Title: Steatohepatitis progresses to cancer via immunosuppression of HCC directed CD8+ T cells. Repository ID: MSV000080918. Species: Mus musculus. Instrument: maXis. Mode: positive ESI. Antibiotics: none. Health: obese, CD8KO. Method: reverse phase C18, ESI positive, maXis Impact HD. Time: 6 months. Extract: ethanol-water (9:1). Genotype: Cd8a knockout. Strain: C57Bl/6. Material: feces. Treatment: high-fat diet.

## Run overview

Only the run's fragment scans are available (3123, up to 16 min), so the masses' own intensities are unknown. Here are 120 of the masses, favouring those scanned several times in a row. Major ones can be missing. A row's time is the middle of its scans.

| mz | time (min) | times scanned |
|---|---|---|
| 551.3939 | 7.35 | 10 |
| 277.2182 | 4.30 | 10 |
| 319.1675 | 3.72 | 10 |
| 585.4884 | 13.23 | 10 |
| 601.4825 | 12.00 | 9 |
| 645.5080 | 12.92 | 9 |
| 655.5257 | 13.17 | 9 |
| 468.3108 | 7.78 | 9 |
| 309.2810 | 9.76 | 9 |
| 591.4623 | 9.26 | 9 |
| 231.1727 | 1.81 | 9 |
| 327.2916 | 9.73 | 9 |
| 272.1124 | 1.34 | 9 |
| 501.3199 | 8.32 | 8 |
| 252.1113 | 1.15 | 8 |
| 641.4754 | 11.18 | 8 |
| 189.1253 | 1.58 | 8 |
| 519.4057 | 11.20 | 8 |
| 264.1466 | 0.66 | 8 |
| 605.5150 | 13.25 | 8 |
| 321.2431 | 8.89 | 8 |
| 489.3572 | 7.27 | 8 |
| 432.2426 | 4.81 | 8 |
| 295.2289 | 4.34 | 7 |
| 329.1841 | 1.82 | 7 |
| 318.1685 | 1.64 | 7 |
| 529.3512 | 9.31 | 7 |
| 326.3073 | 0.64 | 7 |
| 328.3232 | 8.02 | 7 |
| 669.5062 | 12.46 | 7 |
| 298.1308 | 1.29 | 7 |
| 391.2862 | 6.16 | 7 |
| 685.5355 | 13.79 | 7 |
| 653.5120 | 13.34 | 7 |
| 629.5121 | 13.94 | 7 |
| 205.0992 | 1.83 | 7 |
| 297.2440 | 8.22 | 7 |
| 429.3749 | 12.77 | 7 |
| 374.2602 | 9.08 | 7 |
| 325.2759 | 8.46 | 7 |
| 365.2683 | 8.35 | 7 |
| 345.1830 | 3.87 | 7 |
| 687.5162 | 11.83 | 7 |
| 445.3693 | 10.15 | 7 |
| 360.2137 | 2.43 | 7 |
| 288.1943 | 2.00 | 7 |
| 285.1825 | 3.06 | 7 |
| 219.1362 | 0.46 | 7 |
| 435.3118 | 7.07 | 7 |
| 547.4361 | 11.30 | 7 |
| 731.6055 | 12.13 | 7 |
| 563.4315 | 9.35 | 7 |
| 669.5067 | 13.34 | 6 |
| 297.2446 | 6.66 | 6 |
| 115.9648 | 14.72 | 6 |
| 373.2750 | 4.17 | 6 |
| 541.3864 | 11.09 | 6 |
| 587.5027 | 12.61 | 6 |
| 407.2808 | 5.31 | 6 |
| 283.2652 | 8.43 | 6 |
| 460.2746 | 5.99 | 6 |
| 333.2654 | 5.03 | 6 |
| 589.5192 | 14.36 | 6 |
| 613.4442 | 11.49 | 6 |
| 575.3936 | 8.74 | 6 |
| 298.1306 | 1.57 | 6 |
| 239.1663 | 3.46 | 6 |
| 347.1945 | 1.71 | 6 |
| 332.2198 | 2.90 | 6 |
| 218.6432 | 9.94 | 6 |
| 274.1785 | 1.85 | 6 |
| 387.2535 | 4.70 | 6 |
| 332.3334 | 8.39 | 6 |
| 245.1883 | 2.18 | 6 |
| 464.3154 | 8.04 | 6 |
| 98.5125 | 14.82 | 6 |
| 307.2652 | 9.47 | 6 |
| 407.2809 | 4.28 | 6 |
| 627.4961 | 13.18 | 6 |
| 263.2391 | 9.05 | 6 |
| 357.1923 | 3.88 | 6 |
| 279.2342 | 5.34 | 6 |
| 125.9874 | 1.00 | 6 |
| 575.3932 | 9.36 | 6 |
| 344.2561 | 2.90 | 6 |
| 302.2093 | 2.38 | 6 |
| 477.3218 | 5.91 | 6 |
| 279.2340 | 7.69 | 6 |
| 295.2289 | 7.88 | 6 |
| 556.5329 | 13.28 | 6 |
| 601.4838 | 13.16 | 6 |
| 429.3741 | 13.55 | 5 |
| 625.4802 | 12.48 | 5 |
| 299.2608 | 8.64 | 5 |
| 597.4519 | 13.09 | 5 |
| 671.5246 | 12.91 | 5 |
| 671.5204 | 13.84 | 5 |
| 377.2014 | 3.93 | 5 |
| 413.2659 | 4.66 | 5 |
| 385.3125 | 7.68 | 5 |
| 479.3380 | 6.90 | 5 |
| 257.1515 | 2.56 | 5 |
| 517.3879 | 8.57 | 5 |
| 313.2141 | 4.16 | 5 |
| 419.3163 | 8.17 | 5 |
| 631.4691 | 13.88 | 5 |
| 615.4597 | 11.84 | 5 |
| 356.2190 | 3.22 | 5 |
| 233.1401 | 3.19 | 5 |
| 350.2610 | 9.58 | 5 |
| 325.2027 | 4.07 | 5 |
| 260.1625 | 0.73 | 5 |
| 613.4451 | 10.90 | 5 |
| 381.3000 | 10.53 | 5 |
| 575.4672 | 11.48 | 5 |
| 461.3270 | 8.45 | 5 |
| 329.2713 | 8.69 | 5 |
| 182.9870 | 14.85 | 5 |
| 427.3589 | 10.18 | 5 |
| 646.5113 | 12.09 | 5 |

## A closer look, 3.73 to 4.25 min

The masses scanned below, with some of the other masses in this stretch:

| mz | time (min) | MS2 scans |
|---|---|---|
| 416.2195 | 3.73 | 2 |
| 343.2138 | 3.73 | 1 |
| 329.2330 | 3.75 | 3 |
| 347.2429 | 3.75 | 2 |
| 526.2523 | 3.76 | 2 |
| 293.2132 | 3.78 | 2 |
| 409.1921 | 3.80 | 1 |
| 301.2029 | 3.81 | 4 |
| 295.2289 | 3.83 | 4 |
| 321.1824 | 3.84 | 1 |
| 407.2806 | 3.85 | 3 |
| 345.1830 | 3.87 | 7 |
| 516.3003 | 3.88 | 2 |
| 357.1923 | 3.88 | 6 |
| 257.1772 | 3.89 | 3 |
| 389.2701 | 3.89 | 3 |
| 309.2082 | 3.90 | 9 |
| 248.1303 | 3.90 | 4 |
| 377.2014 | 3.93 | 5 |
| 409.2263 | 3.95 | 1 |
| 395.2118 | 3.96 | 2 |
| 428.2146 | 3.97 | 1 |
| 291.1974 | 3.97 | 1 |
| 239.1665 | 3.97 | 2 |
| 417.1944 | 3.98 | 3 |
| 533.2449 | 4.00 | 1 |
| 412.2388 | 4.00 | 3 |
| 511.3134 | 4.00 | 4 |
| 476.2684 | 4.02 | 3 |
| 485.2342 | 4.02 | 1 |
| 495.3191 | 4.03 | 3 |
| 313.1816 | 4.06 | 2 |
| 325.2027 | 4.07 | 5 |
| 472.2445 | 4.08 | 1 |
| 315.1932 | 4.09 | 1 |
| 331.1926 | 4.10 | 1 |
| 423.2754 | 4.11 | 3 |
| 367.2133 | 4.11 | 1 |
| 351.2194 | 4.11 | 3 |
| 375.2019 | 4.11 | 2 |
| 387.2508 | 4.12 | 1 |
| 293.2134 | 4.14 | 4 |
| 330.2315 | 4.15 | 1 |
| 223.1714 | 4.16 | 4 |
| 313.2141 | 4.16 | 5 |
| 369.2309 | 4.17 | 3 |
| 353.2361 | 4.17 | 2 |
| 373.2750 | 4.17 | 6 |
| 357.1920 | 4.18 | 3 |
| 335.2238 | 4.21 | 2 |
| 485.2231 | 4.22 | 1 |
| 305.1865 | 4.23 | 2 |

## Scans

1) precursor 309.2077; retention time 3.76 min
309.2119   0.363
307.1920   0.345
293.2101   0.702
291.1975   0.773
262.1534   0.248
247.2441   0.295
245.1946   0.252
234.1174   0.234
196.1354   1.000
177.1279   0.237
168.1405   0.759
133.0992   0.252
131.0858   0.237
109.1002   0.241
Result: Precursor loses H2O to 291.1975. No formula scored well. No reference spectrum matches.

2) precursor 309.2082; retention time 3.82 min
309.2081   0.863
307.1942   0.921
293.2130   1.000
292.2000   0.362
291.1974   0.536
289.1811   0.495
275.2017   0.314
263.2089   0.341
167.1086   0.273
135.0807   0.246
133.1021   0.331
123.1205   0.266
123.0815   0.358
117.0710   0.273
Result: Precursor loses H2O to 291.1974. Best ion formula, uncertain: C18H29O4+.

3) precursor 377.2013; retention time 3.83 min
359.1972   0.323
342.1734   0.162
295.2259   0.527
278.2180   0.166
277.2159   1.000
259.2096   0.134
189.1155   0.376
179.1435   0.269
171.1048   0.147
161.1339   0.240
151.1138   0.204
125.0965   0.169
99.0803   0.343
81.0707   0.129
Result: Fragments with one fitting formula: 161.1339 C12H17+, 151.1138 C10H15O+, 81.0707 C6H9+. No formula scored well. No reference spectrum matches.

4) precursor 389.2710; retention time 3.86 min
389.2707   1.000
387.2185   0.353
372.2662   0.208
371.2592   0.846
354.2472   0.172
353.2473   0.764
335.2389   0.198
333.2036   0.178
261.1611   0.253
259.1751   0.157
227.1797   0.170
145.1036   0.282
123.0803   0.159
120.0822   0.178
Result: Precursor loses H2O to 371.2592, 3 H2O to 335.2389. Fragments with one fitting formula: 120.0822 C8H10N+. Often a marker: 120.0822 (phenylalanine immonium); isomers are possible. No formula scored well. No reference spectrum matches.

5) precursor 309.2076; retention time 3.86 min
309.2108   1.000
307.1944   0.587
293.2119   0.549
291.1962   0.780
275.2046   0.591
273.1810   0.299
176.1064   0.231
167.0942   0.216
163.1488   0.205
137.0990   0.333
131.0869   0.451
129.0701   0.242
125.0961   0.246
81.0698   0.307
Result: Precursor loses H2O to 291.1962, C6H10O4 to 163.1488. The ion is C18H29O4+.

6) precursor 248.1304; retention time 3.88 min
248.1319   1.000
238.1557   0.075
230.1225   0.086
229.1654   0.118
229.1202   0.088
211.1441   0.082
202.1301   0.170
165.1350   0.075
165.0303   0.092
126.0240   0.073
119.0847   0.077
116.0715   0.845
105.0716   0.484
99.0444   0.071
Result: Ion C14H18NO3+, likely [M+H]+ of C14H17NO3; structure open. Confidence 0.85. Likely class: Carboxylic acids and derivatives.

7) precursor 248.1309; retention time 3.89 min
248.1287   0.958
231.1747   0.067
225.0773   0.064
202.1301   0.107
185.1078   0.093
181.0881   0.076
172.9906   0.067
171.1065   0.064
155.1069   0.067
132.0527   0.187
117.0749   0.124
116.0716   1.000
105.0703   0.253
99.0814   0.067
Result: Ion C14H18NO3+, likely [M+H]+ of C14H17NO3; structure open. A better scan would help confirm this. Confidence 0.72.
Chance of each structure for C14H17NO3 [M+H]+: 1-(3-phenylpropanoyl)pyrrolidine-2-carboxylic acid, O=C(O)C1CCCN1C(=O)CCc1ccccc1, p=9%; 1-[2-(4-methylphenyl)acetyl]pyrrolidine-2-carboxylic acid, Cc1ccc(CC(=O)N2CCCC2C(=O)O)cc1 (in silico), p=5%; none of these, p=86%

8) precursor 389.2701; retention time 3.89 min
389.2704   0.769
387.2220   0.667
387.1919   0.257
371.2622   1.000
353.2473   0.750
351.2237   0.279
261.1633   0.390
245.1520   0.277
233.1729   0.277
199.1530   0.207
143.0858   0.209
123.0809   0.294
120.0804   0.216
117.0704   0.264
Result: Precursor loses H2O to 371.2622, 2 H2O to 353.2473. No formula scored well. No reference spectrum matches.

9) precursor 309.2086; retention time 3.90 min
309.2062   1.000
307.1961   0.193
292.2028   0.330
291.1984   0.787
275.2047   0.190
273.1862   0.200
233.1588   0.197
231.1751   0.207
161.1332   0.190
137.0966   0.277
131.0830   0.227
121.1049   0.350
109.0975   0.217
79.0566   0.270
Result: Precursor loses H2O to 291.1984, 2 H2O to 273.1862. Best ion formula, uncertain: C18H29O4+.

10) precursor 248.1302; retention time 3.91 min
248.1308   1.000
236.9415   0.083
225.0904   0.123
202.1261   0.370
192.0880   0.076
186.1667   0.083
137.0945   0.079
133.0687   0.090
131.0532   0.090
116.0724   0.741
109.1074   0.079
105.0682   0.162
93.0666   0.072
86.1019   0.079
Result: Precursor loses CH2O2 to 202.1261. Best ion formula, uncertain: C14H18NO3+.

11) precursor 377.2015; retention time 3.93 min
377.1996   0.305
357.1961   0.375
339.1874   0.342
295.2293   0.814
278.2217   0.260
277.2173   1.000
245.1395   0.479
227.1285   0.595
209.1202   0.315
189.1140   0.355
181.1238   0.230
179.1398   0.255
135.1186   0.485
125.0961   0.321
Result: Precursor loses HF to 357.1961. Fragments with one fitting formula: 135.1186 C10H15+. No formula scored well. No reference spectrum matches.

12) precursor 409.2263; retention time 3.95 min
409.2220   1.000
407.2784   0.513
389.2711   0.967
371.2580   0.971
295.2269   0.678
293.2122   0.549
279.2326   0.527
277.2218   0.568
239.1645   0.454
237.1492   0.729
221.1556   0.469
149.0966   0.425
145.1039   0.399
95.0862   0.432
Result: Fragments with one fitting formula: 95.0862 C7H11+. No formula scored well. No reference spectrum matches.

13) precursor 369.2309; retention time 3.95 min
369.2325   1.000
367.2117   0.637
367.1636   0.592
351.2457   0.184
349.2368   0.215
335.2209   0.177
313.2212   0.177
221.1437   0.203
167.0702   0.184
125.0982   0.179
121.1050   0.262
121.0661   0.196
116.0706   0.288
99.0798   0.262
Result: Best ion formula, uncertain: C20H33O6+. This ion alone may not settle the call.

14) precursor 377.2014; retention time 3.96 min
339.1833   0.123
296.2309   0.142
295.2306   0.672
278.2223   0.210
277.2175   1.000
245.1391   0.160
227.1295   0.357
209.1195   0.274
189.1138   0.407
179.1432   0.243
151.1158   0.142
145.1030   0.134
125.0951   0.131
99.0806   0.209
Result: Fragments with one fitting formula: 145.1030 C11H13+. No formula scored well. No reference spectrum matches.

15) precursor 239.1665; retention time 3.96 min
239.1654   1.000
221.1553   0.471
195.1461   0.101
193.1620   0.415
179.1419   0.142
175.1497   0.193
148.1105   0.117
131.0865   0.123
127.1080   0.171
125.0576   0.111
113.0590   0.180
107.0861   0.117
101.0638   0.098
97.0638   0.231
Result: Precursor loses H2O to 221.1553, CH2O2 to 193.1620, CH2O2 + H2O to 175.1497. No formula scored well. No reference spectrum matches.

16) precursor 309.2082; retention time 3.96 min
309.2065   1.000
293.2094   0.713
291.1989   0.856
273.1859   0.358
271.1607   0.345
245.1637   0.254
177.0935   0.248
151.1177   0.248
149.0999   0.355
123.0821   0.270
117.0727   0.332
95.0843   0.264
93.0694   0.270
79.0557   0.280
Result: Precursor loses H2O to 291.1989, 2 H2O to 273.1859. Best ion formula, uncertain: C18H29O4+.

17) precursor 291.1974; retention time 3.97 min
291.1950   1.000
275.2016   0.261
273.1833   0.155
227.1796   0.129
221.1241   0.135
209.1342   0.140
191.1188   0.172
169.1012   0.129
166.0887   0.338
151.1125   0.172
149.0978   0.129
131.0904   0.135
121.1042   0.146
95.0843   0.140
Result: Precursor loses CH2O2 + H2O to 227.1796. Best ion formula, uncertain: C18H27O3+.

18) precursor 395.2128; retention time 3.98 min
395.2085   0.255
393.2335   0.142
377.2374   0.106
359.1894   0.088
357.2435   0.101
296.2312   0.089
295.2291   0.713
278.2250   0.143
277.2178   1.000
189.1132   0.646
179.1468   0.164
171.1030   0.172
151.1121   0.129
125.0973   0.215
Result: No formula scored well. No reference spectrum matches.

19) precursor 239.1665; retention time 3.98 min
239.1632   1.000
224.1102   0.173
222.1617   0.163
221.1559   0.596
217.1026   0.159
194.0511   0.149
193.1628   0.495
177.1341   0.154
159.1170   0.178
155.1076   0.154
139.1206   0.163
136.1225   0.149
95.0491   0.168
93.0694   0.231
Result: Precursor loses H2O to 221.1559, CH2O2 to 193.1628. Best ion formula, uncertain: C14H23O3+.

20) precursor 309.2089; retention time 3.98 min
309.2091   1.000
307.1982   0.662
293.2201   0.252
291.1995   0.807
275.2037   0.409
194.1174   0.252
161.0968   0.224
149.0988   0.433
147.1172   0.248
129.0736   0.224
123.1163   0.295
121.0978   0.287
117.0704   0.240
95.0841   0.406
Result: Precursor loses H2O to 291.1995. Best ion formula, uncertain: C18H29O4+.

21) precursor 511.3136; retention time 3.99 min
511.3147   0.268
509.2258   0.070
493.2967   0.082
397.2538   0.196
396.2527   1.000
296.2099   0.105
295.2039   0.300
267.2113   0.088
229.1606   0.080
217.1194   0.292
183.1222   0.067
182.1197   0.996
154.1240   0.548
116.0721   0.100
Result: Ion C25H43N4O7+, likely [M+H]+ of C25H42N4O7; structure open. Confidence 0.88. Likely class: Polypeptides.

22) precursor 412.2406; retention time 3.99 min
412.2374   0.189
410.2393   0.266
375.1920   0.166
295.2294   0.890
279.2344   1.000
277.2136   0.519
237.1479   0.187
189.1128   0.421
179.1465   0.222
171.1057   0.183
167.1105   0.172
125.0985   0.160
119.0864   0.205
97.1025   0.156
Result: Fragments with one fitting formula: 119.0864 C9H11+, 97.1025 C7H13+. No formula scored well. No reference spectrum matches.

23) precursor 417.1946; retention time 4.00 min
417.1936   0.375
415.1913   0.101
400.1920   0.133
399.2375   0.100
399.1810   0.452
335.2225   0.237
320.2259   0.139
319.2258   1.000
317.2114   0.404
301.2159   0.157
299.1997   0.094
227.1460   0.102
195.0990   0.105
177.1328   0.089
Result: Best ion formula, uncertain: C20H33O7S+. A better scan would help confirm this. Confidence 0.77.

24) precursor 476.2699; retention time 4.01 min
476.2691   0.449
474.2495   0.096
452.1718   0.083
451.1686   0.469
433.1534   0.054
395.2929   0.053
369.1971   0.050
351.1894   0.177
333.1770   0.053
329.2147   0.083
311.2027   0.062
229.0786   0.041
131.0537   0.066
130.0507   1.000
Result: Best ion formula, uncertain: C23H42NO7S+. Confidence 0.65. Likely class: Carboxylic acids and derivatives.

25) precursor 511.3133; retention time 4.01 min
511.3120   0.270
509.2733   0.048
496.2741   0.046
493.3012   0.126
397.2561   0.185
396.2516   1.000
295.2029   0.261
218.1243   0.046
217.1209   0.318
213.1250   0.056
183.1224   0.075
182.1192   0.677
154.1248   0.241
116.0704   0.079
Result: Precursor loses H2O to 493.3012. Ion C25H43N4O7+, likely [M+H]+ of C25H42N4O7; structure open. Confidence 0.88. Likely class: Polypeptides.

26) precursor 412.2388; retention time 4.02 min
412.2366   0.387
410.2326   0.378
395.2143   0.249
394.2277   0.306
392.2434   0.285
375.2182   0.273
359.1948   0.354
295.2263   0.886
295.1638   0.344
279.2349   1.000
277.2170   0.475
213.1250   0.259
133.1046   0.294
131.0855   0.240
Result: Precursor loses NH3 to 395.2143, H2O to 394.2277. No formula scored well. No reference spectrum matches.

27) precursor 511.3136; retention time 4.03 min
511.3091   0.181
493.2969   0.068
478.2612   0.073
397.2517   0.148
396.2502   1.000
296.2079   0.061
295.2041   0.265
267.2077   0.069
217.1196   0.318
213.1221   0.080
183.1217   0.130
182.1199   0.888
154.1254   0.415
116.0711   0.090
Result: Ion C25H43N4O7+, likely [M+H]+ of C25H42N4O7; structure open. Confidence 0.88. Likely class: Polypeptides.

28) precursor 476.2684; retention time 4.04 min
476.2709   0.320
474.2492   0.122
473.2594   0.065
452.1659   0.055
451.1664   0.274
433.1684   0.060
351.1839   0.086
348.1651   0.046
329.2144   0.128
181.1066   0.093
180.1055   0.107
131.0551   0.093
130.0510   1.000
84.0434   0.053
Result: Best ion formula, uncertain: C23H42NO7S+. Confidence 0.65.

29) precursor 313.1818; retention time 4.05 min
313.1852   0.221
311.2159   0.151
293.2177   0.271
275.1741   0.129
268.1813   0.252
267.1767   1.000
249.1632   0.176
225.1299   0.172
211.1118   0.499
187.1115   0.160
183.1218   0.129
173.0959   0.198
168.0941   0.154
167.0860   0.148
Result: The ion is C20H25O3+. Confidence 0.96.

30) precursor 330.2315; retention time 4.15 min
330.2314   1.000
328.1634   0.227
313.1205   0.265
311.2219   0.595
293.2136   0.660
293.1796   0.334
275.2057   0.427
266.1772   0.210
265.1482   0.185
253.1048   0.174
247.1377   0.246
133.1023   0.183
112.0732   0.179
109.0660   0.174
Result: No formula scored well. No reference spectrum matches.

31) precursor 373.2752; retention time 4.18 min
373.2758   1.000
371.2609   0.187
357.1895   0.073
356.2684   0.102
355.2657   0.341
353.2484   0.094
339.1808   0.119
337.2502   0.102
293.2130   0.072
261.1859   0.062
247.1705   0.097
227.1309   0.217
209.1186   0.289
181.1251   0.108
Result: The ion is C24H37O3+. Confidence 0.95. Likely class: Steroids and steroid derivatives.

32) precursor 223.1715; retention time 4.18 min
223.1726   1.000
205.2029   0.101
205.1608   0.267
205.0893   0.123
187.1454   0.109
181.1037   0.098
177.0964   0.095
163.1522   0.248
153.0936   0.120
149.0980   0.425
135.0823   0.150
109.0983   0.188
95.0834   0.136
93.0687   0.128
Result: Precursor loses H2O to 205.1608. Best ion formula, uncertain: C14H23O2+.

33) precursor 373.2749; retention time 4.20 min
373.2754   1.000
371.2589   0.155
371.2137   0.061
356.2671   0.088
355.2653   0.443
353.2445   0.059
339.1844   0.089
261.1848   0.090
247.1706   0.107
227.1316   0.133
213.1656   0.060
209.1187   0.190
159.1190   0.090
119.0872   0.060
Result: The ion is C24H37O3+. Confidence 0.94. Likely class: Steroids and steroid derivatives.

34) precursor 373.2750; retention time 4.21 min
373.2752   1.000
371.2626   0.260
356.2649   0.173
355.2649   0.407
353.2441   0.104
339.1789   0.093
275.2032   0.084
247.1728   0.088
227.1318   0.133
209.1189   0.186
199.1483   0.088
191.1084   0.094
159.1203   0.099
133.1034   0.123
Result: The ion is C24H37O3+. Confidence 0.97. Likely class: Steroids and steroid derivatives.

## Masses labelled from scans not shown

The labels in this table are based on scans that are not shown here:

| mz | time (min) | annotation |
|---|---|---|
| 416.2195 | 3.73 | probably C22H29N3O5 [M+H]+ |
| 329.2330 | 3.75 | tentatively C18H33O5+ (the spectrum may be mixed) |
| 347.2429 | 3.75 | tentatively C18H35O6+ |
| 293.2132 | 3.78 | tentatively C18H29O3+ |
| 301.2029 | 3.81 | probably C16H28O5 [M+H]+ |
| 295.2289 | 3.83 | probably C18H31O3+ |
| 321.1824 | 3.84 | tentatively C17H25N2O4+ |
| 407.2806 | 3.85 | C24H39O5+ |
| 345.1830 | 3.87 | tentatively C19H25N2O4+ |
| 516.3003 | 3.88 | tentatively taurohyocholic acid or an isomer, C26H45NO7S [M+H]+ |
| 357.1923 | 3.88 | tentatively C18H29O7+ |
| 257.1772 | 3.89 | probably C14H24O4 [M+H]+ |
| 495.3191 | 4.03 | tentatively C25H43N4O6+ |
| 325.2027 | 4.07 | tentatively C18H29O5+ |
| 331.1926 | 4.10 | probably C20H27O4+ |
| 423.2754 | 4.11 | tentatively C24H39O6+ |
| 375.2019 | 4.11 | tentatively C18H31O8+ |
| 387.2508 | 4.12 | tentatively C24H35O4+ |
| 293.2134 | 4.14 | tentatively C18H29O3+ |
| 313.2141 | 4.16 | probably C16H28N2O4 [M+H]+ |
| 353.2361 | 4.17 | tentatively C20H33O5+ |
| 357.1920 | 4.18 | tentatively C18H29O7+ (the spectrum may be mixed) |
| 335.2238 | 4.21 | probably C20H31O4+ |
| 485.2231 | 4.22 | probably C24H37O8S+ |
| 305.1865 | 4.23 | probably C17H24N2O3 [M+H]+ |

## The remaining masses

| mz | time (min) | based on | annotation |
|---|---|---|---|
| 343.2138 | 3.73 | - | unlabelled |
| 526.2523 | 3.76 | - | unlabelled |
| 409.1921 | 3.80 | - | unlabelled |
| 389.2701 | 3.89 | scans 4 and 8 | unlabelled |
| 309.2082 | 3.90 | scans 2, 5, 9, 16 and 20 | tentatively C18H29O4+ |
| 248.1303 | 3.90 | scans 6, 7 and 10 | probably C14H17NO3 [M+H]+ |
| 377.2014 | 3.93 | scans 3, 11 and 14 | unlabelled |
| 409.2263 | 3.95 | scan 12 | unlabelled |
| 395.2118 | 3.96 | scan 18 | unlabelled |
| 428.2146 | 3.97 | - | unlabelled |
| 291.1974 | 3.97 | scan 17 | tentatively C18H27O3+ |
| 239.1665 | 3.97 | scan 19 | tentatively C14H23O3+ |
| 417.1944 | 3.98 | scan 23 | tentatively C20H33O7S+ |
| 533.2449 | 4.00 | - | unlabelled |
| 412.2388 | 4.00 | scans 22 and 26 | unlabelled |
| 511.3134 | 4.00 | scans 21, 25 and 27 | probably C25H42N4O7 [M+H]+ |
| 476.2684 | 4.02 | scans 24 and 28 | tentatively C23H42NO7S+ |
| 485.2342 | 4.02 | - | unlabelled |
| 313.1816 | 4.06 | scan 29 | C20H25O3+ |
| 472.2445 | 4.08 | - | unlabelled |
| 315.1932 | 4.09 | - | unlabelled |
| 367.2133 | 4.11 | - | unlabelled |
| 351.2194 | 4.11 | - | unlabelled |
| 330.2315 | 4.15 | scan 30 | unlabelled |
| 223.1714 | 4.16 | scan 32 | tentatively C14H23O2+ |
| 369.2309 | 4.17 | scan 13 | tentatively C20H33O6+ |
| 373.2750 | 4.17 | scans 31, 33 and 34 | C24H37O3+ |